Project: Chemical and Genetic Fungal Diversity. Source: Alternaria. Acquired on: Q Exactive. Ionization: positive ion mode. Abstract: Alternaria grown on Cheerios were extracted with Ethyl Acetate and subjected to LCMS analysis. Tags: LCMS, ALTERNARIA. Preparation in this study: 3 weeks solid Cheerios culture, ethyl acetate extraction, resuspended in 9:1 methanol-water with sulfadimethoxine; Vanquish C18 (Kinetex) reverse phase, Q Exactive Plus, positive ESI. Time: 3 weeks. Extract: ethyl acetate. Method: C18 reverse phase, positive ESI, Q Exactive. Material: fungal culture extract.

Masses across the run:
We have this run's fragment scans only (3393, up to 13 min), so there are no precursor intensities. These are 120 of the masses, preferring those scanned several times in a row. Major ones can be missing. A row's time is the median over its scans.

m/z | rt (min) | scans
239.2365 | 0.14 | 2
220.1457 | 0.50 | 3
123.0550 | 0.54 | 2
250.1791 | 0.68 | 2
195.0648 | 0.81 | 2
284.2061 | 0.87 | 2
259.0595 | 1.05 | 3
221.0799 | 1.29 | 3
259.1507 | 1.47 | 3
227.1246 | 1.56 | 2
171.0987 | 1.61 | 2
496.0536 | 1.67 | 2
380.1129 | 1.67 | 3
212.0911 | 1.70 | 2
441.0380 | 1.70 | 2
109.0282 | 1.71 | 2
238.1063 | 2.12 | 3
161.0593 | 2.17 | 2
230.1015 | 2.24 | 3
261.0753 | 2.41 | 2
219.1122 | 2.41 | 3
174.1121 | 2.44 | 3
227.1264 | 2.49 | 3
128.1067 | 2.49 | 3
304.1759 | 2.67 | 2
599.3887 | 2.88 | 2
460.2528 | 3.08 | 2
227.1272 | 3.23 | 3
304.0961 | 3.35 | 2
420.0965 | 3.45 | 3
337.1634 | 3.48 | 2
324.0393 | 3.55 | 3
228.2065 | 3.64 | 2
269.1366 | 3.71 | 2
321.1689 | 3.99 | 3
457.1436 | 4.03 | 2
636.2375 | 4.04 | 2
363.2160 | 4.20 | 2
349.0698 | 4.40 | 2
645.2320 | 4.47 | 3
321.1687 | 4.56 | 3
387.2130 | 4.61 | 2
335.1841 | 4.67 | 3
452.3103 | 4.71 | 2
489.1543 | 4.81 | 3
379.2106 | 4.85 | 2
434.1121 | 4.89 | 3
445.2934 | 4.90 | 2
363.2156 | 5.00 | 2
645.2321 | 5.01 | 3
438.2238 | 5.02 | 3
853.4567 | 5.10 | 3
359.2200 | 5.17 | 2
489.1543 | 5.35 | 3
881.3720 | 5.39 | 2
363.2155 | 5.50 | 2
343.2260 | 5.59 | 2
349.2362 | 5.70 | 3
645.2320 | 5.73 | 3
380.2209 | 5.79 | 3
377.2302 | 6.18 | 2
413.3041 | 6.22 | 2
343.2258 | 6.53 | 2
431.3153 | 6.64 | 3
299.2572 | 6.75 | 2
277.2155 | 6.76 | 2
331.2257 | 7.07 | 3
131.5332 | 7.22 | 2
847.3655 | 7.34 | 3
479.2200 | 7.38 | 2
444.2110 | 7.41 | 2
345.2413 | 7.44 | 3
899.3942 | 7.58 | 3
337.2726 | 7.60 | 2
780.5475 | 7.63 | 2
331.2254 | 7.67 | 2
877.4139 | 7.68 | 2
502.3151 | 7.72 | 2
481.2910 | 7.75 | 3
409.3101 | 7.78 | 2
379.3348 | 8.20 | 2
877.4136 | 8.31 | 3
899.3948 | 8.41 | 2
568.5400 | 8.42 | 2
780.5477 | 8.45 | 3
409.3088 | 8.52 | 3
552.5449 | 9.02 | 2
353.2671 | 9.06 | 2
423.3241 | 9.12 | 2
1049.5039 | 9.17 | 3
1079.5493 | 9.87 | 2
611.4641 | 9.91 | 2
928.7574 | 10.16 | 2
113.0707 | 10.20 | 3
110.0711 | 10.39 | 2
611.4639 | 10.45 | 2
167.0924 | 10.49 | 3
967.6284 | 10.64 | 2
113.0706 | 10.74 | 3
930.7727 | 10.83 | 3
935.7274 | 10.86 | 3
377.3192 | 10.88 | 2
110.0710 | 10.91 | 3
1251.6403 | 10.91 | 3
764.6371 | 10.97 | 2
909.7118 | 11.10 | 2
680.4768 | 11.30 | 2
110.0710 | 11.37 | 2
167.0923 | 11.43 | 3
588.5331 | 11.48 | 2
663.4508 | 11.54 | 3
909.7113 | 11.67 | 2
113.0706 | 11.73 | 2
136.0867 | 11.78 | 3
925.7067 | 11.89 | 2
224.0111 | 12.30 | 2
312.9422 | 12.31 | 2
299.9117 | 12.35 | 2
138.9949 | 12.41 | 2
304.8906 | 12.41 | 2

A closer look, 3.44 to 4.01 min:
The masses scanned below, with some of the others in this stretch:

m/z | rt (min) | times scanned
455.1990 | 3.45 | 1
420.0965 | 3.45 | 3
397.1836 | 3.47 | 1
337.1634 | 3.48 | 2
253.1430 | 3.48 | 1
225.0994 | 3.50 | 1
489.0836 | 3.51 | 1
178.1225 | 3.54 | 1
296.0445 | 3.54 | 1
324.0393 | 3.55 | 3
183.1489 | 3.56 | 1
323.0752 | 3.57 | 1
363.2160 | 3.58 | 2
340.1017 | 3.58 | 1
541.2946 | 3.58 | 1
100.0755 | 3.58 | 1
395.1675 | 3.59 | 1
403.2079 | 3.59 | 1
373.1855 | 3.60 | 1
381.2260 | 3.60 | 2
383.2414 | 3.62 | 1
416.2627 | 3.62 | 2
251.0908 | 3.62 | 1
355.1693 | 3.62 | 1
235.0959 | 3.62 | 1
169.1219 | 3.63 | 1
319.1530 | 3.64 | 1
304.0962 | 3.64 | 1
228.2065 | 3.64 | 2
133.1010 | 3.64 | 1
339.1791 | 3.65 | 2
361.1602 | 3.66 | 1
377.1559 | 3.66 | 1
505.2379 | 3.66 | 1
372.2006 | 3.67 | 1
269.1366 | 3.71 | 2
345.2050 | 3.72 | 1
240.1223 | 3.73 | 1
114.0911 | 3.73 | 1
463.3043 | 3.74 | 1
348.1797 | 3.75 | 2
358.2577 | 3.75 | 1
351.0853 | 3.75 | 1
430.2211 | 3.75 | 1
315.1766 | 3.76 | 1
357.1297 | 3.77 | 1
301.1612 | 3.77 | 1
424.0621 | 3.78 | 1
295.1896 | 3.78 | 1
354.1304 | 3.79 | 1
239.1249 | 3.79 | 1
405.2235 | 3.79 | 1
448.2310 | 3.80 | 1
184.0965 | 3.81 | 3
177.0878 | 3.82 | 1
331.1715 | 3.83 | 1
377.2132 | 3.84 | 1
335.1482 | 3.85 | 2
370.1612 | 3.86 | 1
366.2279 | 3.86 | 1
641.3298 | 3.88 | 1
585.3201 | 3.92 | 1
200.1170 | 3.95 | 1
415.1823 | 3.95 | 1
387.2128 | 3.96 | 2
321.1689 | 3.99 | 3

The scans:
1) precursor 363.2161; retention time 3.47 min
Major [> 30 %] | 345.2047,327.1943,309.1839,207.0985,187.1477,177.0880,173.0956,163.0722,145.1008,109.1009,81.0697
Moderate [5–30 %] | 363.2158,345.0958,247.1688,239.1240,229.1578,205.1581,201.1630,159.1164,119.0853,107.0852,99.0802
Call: C21H31O5+; most likely C21H30O5 as [M+H]+. No structure assigned.
Peak formulas, by exact mass:
363.2158 C21H31O5+ (precursor)
345.2047 C21H29O4+ loss of H2O
327.1943 C21H27O3+ loss of 2 H2O
309.1839 C21H25O2+ loss of 3 H2O
247.1688 C16H23O2+
229.1578 C16H21O+
205.1581 C14H21O+
201.1630 C15H21+
187.1477 C14H19+
173.0956 C12H13O+
159.1164 C12H15+
145.1008 C11H13+
119.0853 C9H11+
109.1009 C8H13+
107.0852 C8H11+
99.0802 C6H11O+
81.0697 C6H9+

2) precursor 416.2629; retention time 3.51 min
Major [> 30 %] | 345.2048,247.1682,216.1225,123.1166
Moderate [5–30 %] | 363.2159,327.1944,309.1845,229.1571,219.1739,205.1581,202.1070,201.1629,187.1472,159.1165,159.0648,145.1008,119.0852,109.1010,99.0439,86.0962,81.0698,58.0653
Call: Tentative composition C21H38NO7+.
Peak formulas, by exact mass:
363.2159 C21H31O5+ loss of 2 H2O + NH3
345.2048 C21H29O4+
327.1944 C21H27O3+
219.1739 C15H23O+
216.1225 C10H18NO4+
205.1581 C14H21O+
202.1070 C9H16NO4+
201.1629 C15H21+
187.1472 C14H19+
159.1165 C12H15+
159.0648 C7H11O4+
145.1008 C11H13+
123.1166 C9H15+
119.0852 C9H11+
109.1010 C8H13+
99.0439 C5H7O2+
81.0698 C6H9+

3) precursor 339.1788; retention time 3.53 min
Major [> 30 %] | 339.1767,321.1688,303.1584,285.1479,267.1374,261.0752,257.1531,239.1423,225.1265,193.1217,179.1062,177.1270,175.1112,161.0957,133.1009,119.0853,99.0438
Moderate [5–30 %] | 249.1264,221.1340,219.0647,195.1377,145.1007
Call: Ion formula C18H27O6+; adduct and structure open.
Peak formulas, by exact mass:
339.1767 C18H27O6+ (precursor)
321.1688 C18H25O5+ loss of H2O
303.1584 C18H23O4+ loss of 2 H2O
285.1479 C18H21O3+ loss of 3 H2O
267.1374 C18H19O2+
257.1531 C17H21O2+
249.1264 C18H17O+
239.1423 C17H19O+
225.1265 C16H17O+
195.1377 C12H19O2+
193.1217 C12H17O2+
179.1062 C11H15O2+
177.1270 C12H17O+
175.1112 C12H15O+
161.0957 C11H13O+
145.1007 C11H13+
133.1009 C10H13+
119.0853 C9H11+
99.0438 C5H7O2+

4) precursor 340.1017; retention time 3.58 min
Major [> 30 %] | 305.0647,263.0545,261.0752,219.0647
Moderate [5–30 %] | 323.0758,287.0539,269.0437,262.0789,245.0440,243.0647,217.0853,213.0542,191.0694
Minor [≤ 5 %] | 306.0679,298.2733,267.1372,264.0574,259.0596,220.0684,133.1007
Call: Ion formula C15H18NO8+; adduct and structure open.
Peak formulas, by exact mass:
323.0758 C15H15O8+ loss of NH3
305.0647 C15H13O7+ loss of H2O + NH3
287.0539 C15H11O6+ loss of 2 H2O + NH3
269.0437 C15H9O5+
263.0545 C13H11O6+ loss of C2H7NO2
261.0752 C14H13O5+ loss of CH5NO3
259.0596 C14H11O5+
245.0440 C13H9O5+
243.0647 C14H11O4+
219.0647 C12H11O4+
217.0853 C13H13O3+
213.0542 C13H9O3+
191.0694 C11H11O3+

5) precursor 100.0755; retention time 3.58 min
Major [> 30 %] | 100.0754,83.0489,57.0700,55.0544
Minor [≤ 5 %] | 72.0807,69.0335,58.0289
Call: Ion formula C5H10NO+; adduct and structure open.
Peak formulas, by exact mass:
100.0754 C5H10NO+ (precursor)
83.0489 C5H7O+ loss of NH3
72.0807 C4H10N+ loss of CO
58.0289 C2H4NO+ loss of C3H6
57.0700 C4H9+ loss of HNCO
55.0544 C4H7+ loss of CH3NO

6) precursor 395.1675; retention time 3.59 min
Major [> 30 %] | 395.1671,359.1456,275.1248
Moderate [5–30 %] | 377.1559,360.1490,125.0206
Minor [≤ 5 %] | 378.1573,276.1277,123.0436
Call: C18H28NaO8+; most likely C18H28O8 as [M+Na]+. No structure assigned.
Peak formulas, by exact mass:
395.1671 C18H28NaO8+ (precursor)
377.1559 C18H26NaO7+ loss of H2O
275.1248 C14H20NaO4+
125.0206 C4H6NaO3+

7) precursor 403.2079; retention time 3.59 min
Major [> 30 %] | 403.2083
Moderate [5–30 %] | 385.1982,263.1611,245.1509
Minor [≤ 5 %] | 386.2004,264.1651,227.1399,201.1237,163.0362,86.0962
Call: C21H32NaO6+; most likely C21H32O6 as [M+Na]+. No structure assigned.
Peak formulas, by exact mass:
403.2083 C21H32NaO6+ (precursor)
385.1982 C21H30NaO5+ loss of H2O
263.1611 C14H24NaO3+
245.1509 C14H22NaO2+
227.1399 C14H20NaO+
163.0362 C7H8NaO3+

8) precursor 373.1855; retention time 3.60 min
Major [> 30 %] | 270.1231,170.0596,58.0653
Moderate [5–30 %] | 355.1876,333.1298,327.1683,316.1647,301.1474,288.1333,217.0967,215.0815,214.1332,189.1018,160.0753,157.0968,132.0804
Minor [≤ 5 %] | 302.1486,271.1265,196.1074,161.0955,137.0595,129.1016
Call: Comes out with scan 6, and the two masses fit one molecule, C18H28O8, as [M+Na]+ there and [M+H]+ here. That would make the ion C18H29O8+.

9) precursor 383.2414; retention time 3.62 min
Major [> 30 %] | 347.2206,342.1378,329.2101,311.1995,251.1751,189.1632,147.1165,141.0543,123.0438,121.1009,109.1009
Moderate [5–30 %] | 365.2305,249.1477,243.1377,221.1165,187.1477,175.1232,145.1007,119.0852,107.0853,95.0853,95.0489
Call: Ion formula C21H35O6+; adduct and structure open.
Peak formulas, by exact mass:
365.2305 C21H33O5+ loss of H2O
347.2206 C21H31O4+ loss of 2 H2O
329.2101 C21H29O3+ loss of 3 H2O
311.1995 C21H27O2+
249.1477 C15H21O3+
221.1165 C13H17O3+
189.1632 C14H21+
187.1477 C14H19+
147.1165 C11H15+
145.1007 C11H13+
141.0543 C7H9O3+
123.0438 C7H7O2+
121.1009 C9H13+
119.0852 C9H11+
109.1009 C8H13+
107.0853 C8H11+
95.0853 C7H11+
95.0489 C6H7O+

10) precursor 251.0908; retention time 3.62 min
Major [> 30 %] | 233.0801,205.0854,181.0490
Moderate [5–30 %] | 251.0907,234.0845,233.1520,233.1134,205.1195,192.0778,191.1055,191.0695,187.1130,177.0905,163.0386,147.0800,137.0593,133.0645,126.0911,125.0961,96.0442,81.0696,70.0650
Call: Best formula C13H14O5 as [M+H]+; not identified further.
Peak formulas, by exact mass:
251.0907 C13H15O5+ (precursor)
233.0801 C13H13O4+ loss of H2O
205.0854 C12H13O3+ loss of CH2O2
192.0778 C11H12O3+•
191.0695 C11H11O3+ loss of C2H4O2
181.0490 C9H9O4+ loss of C4H6O
177.0905 C11H13O2+ loss of C2H2O3
163.0386 C9H7O3+ loss of C4H8O2
147.0800 C10H11O+
137.0593 C8H9O2+
133.0645 C9H9O+
81.0696 C6H9+

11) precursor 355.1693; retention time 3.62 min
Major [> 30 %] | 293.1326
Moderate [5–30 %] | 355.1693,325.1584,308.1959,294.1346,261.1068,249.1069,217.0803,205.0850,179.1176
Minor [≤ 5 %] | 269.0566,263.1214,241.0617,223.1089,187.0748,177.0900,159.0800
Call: Tentative composition C12H24N6NaO5+.
Possible structures for C12H24N6O5 [M+Na]+ (probability):
COCN(COC)c1nc(NCO)nc(N(COC)COC)n1: 18%
COCNc1nc(N(CO)COC)nc(N(COC)COC)n1: 17%
something else: 65%
Peak formulas, by exact mass:
355.1693 C12H24N6NaO5+ (precursor)
325.1584 C11H22N6NaO4+ loss of CH2O
293.1326 C10H18N6NaO3+ loss of C2H6O2
263.1214 C9H16N6NaO2+ loss of C3H8O3
249.1069 C8H14N6NaO2+
179.1176 C10H15N2O+

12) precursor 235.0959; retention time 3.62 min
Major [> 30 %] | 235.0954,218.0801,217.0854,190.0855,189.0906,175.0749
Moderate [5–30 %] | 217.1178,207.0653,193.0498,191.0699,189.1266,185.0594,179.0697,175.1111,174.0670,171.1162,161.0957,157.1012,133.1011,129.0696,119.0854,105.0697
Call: C13H15O4+; most likely C13H14O4 as [M+H]+. No structure assigned.
Peak formulas, by exact mass:
235.0954 C13H15O4+ (precursor)
217.0854 C13H13O3+ loss of H2O
207.0653 C11H11O4+ loss of C2H4
193.0498 C10H9O4+ loss of C3H6
191.0699 C11H11O3+ loss of C2H4O
189.0906 C12H13O2+ loss of CH2O2
185.0594 C12H9O2+
179.0697 C10H11O3+ loss of C3H4O
175.0749 C11H11O2+ loss of C2H4O2
174.0670 C11H10O2+•
161.0957 C11H13O+ loss of C2H2O3
157.1012 C12H13+ loss of CH2O4
133.1011 C10H13+
129.0696 C10H9+
119.0854 C9H11+
105.0697 C8H9+

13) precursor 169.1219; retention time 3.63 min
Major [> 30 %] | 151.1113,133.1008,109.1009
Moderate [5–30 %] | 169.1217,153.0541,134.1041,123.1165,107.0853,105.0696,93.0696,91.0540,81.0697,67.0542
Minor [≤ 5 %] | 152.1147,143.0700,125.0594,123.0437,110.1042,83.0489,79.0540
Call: Ion formula C10H17O2+; adduct and structure open.
Peak formulas, by exact mass:
169.1217 C10H17O2+ (precursor)
151.1113 C10H15O+ loss of H2O
133.1008 C10H13+ loss of 2 H2O
125.0594 C7H9O2+ loss of C3H8
123.1165 C9H15+ loss of CH2O2
109.1009 C8H13+ loss of C2H4O2
107.0853 C8H11+ loss of C2H6O2
105.0696 C8H9+
93.0696 C7H9+ loss of C3H8O2
91.0540 C7H7+
81.0697 C6H9+ loss of C4H8O2
79.0540 C6H7+ loss of C4H10O2
67.0542 C5H7+

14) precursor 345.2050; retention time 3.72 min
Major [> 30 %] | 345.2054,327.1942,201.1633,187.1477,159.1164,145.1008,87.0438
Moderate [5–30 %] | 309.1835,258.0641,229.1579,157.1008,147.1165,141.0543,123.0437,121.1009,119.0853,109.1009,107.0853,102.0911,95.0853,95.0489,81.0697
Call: Ion formula C21H29O4+; adduct and structure open.
Peak formulas, by exact mass:
345.2054 C21H29O4+ (precursor)
327.1942 C21H27O3+ loss of H2O
309.1835 C21H25O2+ loss of 2 H2O
229.1579 C16H21O+
201.1633 C15H21+
187.1477 C14H19+
159.1164 C12H15+
157.1008 C12H13+
147.1165 C11H15+
145.1008 C11H13+
141.0543 C7H9O3+
123.0437 C7H7O2+
121.1009 C9H13+
119.0853 C9H11+
109.1009 C8H13+
107.0853 C8H11+
95.0853 C7H11+
95.0489 C6H7O+
87.0438 C4H7O2+
81.0697 C6H9+

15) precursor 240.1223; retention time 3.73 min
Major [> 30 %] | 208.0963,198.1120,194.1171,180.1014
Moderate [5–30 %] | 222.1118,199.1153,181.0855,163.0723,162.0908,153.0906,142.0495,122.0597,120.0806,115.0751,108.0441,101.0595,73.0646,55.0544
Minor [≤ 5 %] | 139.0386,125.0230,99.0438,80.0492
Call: C12H18NO4+; most likely C12H17NO4 as [M+H]+. No structure assigned.
Peak formulas, by exact mass:
222.1118 C12H16NO3+ loss of H2O
208.0963 C11H14NO3+ loss of CH4O
198.1120 C10H16NO3+ loss of C2H2O
194.1171 C11H16NO2+ loss of CH2O2
181.0855 C10H13O3+ loss of C2H5NO
180.1014 C10H14NO2+ loss of C2H4O2
162.0908 C10H12NO+ loss of C2H6O3
153.0906 C9H13O2+ loss of C3H5NO2
142.0495 C6H8NO3+ loss of C6H10O
139.0386 C7H7O3+
125.0230 C6H5O3+
122.0597 C7H8NO+
120.0806 C8H10N+
115.0751 C6H11O2+
108.0441 C6H6NO+
101.0595 C5H9O2+
99.0438 C5H7O2+
80.0492 C5H6N+
73.0646 C4H9O+
55.0544 C4H7+

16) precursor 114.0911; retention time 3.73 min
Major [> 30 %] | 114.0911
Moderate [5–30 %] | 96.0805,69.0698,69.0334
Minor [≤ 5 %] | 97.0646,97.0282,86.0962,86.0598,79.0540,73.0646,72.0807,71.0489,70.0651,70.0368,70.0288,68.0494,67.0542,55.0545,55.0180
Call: Ion formula C6H12NO+; adduct and structure open.
Peak formulas, by exact mass:
114.0911 C6H12NO+ (precursor)
97.0646 C6H9O+ loss of NH3
96.0805 C6H10N+ loss of H2O
86.0962 C5H12N+ loss of CO
86.0598 C4H8NO+ loss of C2H4
79.0540 C6H7+ loss of H2O + NH3
73.0646 C4H9O+ loss of C2H3N
72.0807 C4H10N+ loss of C2H2O
71.0489 C4H7O+ loss of C2H5N
70.0651 C4H8N+ loss of C2H4O
70.0288 C3H4NO+ loss of C3H8
69.0698 C5H9+ loss of CH3NO
69.0334 C4H5O+ loss of C2H7N
68.0494 C4H6N+ loss of C2H6O
67.0542 C5H7+ loss of CH5NO
55.0545 C4H7+ loss of C2H5NO
55.0180 C3H3O+ loss of C3H9N

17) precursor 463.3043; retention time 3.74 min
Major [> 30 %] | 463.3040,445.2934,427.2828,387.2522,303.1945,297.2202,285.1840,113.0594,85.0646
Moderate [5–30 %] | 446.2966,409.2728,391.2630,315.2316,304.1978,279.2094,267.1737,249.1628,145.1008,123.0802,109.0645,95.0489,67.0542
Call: Ion formula C27H43O6+; adduct and structure open.
Peak formulas, by exact mass:
463.3040 C27H43O6+ (precursor)
445.2934 C27H41O5+ loss of H2O
427.2828 C27H39O4+ loss of 2 H2O
409.2728 C27H37O3+ loss of 3 H2O
391.2630 C27H35O2+
387.2522 C24H35O4+ loss of C3H8O2
315.2316 C21H31O2+
303.1945 C19H27O3+
297.2202 C21H29O+
285.1840 C19H25O2+
249.1628 C19H21+
145.1008 C11H13+
123.0802 C8H11O+
113.0594 C6H9O2+
109.0645 C7H9O+
95.0489 C6H7O+
85.0646 C5H9O+
67.0542 C5H7+

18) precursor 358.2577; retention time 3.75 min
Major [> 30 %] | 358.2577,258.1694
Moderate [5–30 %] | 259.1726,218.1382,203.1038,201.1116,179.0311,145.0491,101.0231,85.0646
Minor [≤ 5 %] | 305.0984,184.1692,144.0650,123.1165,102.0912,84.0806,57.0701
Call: C19H36NO5+; most likely C19H35NO5 as [M+H]+. No structure assigned.
Possible structures for C19H35NO5 [M+H]+ (probability):
CCCCOC(=O)CCC(=O)OCCN1C(C)(C)CC(O)CC1(C)C (in silico): 20%
CC(C)COC(=O)CCC(=O)OCCN1C(C)(C)CC(O)CC1(C)C (in silico): 3%
something else: 77%
Peak formulas, by exact mass:
358.2577 C19H36NO5+ (precursor)
258.1694 C13H24NO4+
218.1382 C10H20NO4+
201.1116 C10H17O4+
184.1692 C11H22NO+
145.0491 C6H9O4+
123.1165 C9H15+
102.0912 C5H12NO+
101.0231 C4H5O3+
85.0646 C5H9O+
84.0806 C5H10N+

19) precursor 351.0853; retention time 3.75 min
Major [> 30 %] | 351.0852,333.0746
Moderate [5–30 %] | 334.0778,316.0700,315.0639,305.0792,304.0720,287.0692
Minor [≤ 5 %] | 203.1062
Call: C20H15O6+; most likely C20H14O6 as [M+H]+. No structure assigned.
Possible structures for C20H14O6 [M+H]+ (probability):
Stemphyltoxin II, O=C1CCC2(O)c3c(ccc(O)c31)-c1ccc(O)c3c1C2C1OC1C3=O: 10%
O=C1C=Cc2c3c4c(c(O)ccc4c4ccc(O)c1c24)C(O)C(O)C3O: 9%
Alteichin, O=C1CC(O)C2c3c(ccc(O)c31)-c1ccc(O)c3c1C2(O)C=CC3=O: 4%
something else: 77%
Peak formulas, by exact mass:
351.0852 C20H15O6+ (precursor)
333.0746 C20H13O5+ loss of H2O
315.0639 C20H11O4+ loss of 2 H2O
305.0792 C19H13O4+ loss of CH2O2
304.0720 C19H12O4+•
287.0692 C19H11O3+ loss of CH2O2 + H2O

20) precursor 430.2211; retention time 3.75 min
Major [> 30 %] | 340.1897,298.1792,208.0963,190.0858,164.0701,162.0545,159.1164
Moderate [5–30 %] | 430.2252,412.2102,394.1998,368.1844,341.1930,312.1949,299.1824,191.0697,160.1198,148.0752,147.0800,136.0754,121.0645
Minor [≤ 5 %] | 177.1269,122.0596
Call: Ion formula C24H32NO6+; adduct and structure open.
Peak formulas, by exact mass:
430.2252 C24H32NO6+ (precursor)
412.2102 C24H30NO5+ loss of H2O
394.1998 C24H28NO4+ loss of 2 H2O
368.1844 C22H26NO4+ loss of C2H6O2
340.1897 C21H26NO3+ loss of C3H6O3
312.1949 C20H26NO2+
298.1792 C19H24NO2+
208.0963 C11H14NO3+
191.0697 C11H11O3+
190.0858 C11H12NO2+
177.1269 C12H17O+
164.0701 C9H10NO2+
162.0545 C9H8NO2+
159.1164 C12H15+
148.0752 C9H10NO+
147.0800 C10H11O+
136.0754 C8H10NO+
122.0596 C7H8NO+
121.0645 C8H9O+

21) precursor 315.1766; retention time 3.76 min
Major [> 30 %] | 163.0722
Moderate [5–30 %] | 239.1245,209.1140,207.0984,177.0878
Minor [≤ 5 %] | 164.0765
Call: Ion formula C12H23N6O4+; adduct and structure open. Another ion of the same compound would help confirm this.
Peak formulas, by exact mass:
239.1245 C9H15N6O2+ loss of C3H8O2
209.1140 C8H13N6O+
163.0722 C6H7N6+

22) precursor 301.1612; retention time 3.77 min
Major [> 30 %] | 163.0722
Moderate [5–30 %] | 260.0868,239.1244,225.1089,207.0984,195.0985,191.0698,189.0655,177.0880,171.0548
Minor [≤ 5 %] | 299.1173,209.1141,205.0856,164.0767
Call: C11H21N6O4+; most likely C11H20N6O4 as [M+H]+. No structure assigned.
Possible structures (probability):
COCNc1nc(N(CO)COC)nc(N(CO)COC)n1 as [M+H-H2O]+: 18%
COCNc1nc(NC(C)=O)nc(N(COC)COC)n1 as [M+H]+: 7%
COCN(CO)c1nc(NCO)nc(N(COC)COC)n1 as [M+H-H2O]+: 6%
COCNc1nc(N(C)COC)nc(N(C=O)COC)n1 as [M+H]+: 4%
something else: 65%
Peak formulas, by exact mass:
239.1244 C9H15N6O2+ loss of C2H6O2
225.1089 C8H13N6O2+ loss of C3H8O2
207.0984 C8H11N6O+
195.0985 C7H11N6O+
163.0722 C6H7N6+

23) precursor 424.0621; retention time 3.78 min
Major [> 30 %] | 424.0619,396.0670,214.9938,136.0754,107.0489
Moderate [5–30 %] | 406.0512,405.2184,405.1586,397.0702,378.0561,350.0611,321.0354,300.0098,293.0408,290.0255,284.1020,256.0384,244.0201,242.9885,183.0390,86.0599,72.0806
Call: C17H18N3O6S2+; most likely C17H17N3O6S2 as [M+H]+. No structure assigned.
Peak formulas, by exact mass:
424.0619 C17H18N3O6S2+ (precursor)
406.0512 C17H16N3O5S2+ loss of H2O
396.0670 C16H18N3O5S2+ loss of CO
378.0561 C16H16N3O4S2+ loss of CH2O2
350.0611 C15H16N3O3S2+ loss of C2H2O3
321.0354 C14H13N2O3S2+
300.0098 C10H10N3O4S2+
293.0408 C13H13N2O2S2+
290.0255 C9H12N3O4S2+
284.1020 C15H14N3O3+
256.0384 C9H10N3O4S+
183.0390 C7H7N2O4+
136.0754 C8H10NO+
107.0489 C7H7O+
86.0599 C4H8NO+
72.0806 C4H10N+

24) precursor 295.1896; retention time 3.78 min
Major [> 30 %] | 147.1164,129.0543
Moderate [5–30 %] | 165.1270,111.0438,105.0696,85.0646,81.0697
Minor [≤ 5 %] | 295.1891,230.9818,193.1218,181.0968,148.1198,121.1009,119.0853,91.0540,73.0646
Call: C17H27O4+; most likely C17H26O4 as [M+H]+. No structure assigned.
Peak formulas, by exact mass:
295.1891 C17H27O4+ (precursor)
193.1218 C12H17O2+
165.1270 C11H17O+
147.1164 C11H15+
129.0543 C6H9O3+
119.0853 C9H11+
111.0438 C6H7O2+
105.0696 C8H9+
85.0646 C5H9O+
81.0697 C6H9+

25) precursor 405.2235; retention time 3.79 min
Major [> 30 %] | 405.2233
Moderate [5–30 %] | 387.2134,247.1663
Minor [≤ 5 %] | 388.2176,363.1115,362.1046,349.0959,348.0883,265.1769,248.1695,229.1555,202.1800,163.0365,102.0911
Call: C21H34NaO6+; most likely C21H34O6 as [M+Na]+. No structure assigned.
Possible structures for C21H34O6 [M+Na]+ (probability):
Bicycloalternarene A, CC(C)=CCCC(C)(O)C(O)CCC(C)(O)C1CC2=C(CCC(O)C2=O)O1: 9%
Bicycloalternarene B, CC(=CCCC(C)(O)C1CC2=C(CCC(O)C2=O)O1)CCC(O)C(C)(C)O: 8%
something else: 83%
Peak formulas, by exact mass:
405.2233 C21H34NaO6+ (precursor)
387.2134 C21H32NaO5+ loss of H2O
265.1769 C14H26NaO3+
247.1663 C14H24NaO2+
229.1555 C14H22NaO+
163.0365 C7H8NaO3+

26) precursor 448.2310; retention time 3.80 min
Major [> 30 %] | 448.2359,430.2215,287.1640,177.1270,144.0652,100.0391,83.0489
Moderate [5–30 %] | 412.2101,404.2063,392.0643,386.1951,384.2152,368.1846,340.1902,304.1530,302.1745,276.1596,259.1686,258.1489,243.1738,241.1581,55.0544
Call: C24H34NO7+; most likely C24H33NO7 as [M+H]+. No structure assigned.
Peak formulas, by exact mass:
448.2359 C24H34NO7+ (precursor)
430.2215 C24H32NO6+ loss of H2O
412.2101 C24H30NO5+ loss of 2 H2O
404.2063 C22H30NO6+ loss of C2H4O
386.1951 C22H28NO5+ loss of C2H6O2
384.2152 C23H30NO4+ loss of CH2O2 + H2O
368.1846 C22H26NO4+
340.1902 C21H26NO3+
304.1530 C17H22NO4+
302.1745 C18H24NO3+
287.1640 C18H23O3+
276.1596 C16H22NO3+
259.1686 C17H23O2+
258.1489 C16H20NO2+
243.1738 C17H23O+
241.1581 C17H21O+
177.1270 C12H17O+
144.0652 C6H10NO3+
100.0391 C4H6NO2+
83.0489 C5H7O+
55.0544 C4H7+

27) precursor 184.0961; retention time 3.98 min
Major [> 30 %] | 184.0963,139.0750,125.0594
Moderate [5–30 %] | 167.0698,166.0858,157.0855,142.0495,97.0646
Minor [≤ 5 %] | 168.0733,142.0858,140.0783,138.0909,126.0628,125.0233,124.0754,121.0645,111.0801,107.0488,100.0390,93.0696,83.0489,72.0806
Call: C9H14NO3+; most likely C9H13NO3 as [M+H]+. No structure assigned.
Possible structures for C9H13NO3 [M+H]+ (probability):
3-Aipta, CC(=O)C1=C(O)C(C(C)C)NC1=O: 15%
something else: 85%
Peak formulas, by exact mass:
184.0963 C9H14NO3+ (precursor)
167.0698 C9H11O3+ loss of NH3
166.0858 C9H12NO2+ loss of H2O
157.0855 C8H13O3+ loss of HCN
142.0858 C7H12NO2+ loss of C2H2O
142.0495 C6H8NO3+ loss of C3H6
139.0750 C8H11O2+ loss of CH3NO
125.0594 C7H9O2+ loss of C2H5NO
125.0233 C6H5O3+ loss of C3H9N
124.0754 C7H10NO+ loss of C2H4O2
121.0645 C8H9O+ loss of CH5NO2
111.0801 C7H11O+ loss of C2H3NO2
97.0646 C6H9O+ loss of C3H5NO2
83.0489 C5H7O+
72.0806 C4H10N+

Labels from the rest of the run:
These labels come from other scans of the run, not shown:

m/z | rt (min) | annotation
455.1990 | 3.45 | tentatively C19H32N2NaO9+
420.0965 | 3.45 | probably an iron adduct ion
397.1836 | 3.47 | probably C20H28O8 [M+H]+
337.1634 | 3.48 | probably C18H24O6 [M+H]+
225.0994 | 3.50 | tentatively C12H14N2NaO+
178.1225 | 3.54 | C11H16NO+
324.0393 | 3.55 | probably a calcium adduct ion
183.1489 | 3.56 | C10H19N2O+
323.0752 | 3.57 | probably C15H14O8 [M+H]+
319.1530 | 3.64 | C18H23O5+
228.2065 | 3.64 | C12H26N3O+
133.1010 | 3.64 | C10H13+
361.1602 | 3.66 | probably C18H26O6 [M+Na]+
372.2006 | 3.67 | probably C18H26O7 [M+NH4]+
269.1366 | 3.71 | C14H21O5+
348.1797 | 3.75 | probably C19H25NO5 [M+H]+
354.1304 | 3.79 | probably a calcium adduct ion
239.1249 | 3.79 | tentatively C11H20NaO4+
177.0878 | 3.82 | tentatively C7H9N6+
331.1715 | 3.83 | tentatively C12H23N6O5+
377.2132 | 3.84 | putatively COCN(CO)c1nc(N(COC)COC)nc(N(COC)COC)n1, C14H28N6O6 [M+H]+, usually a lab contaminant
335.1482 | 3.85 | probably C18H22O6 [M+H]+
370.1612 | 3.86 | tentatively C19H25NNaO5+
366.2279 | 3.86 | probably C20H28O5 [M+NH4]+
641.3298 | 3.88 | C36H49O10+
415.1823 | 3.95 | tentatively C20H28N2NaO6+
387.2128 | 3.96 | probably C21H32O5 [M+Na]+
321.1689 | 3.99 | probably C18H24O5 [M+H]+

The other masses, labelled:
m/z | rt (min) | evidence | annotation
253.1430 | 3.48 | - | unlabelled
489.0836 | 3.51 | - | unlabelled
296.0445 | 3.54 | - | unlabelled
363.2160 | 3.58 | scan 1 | probably C21H30O5 [M+H]+
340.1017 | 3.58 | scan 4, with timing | probably [M+NH4]+ of the molecule that gives 323.0752 (C15H14O8)
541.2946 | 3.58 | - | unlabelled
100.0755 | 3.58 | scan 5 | C5H10NO+
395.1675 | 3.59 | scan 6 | probably C18H28O8 [M+Na]+
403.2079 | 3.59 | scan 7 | probably C21H32O6 [M+Na]+
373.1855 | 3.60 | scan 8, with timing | probably [M+H]+ of the molecule that gives 395.1675 (C18H28O8)
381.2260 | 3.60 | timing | probably [M+H]+ of the molecule that gives 403.2079 (C21H32O6)
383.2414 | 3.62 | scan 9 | C21H35O6+
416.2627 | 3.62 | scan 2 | tentatively C21H38NO7+
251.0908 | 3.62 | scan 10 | probably C13H14O5 [M+H]+
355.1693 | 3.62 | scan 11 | tentatively C12H24N6NaO5+
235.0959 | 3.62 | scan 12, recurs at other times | probably C13H14O4 [M+H]+ (perhaps background, or a peak's tail)
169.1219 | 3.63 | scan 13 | C10H17O2+
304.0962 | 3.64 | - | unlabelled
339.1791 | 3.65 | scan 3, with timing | probably [M+H]+ of the molecule that gives 361.1602 (C18H26O6)
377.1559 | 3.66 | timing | probably [M+Na]+ of the molecule that gives 372.2006 (C18H26O7)
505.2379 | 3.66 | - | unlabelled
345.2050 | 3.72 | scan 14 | C21H29O4+
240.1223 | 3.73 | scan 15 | probably C12H17NO4 [M+H]+
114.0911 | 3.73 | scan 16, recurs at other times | C6H12NO+ (perhaps background, or a peak's tail)
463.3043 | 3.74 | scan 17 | C27H43O6+
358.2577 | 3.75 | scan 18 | probably C19H35NO5 [M+H]+
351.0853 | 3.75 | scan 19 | probably C20H14O6 [M+H]+
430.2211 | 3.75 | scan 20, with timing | probably [M+H-H2O]+ of the molecule that gives 448.2310 (C24H33NO7)
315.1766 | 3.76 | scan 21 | probably C12H23N6O4+
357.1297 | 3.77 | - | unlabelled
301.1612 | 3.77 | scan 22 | probably C11H20N6O4 [M+H]+
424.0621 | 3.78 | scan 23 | probably C17H17N3O6S2 [M+H]+
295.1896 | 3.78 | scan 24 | probably C17H26O4 [M+H]+
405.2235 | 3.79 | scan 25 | probably C21H34O6 [M+Na]+
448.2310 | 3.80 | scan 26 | probably C24H33NO7 [M+H]+
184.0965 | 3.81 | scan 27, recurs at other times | probably C9H13NO3 [M+H]+ (perhaps background, or a peak's tail)
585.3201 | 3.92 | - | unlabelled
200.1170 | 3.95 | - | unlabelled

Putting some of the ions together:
- At 3.57 min, 2 masses probably come from one molecule, C15H14O8: 323.0752 [M+H]+ and 340.1017 [M+NH4]+.
- At 3.59 min, 2 masses probably come from one molecule, C18H28O8: 395.1675 [M+Na]+ and 373.1855 [M+H]+.
- At 3.59 min, 2 masses probably come from one molecule, C21H32O6: 403.2079 [M+Na]+ and 381.2260 [M+H]+.
- At 3.66 min, 2 masses probably come from one molecule, C18H26O6: 361.1602 [M+Na]+ and 339.1791 [M+H]+.
- At 3.67 min, 2 masses probably come from one molecule, C18H26O7: 372.2006 [M+NH4]+ and 377.1559 [M+Na]+.
- At 3.80 min, 2 masses probably come from one molecule, C24H33NO7: 448.2310 [M+H]+ and 430.2211 [M+H-H2O]+.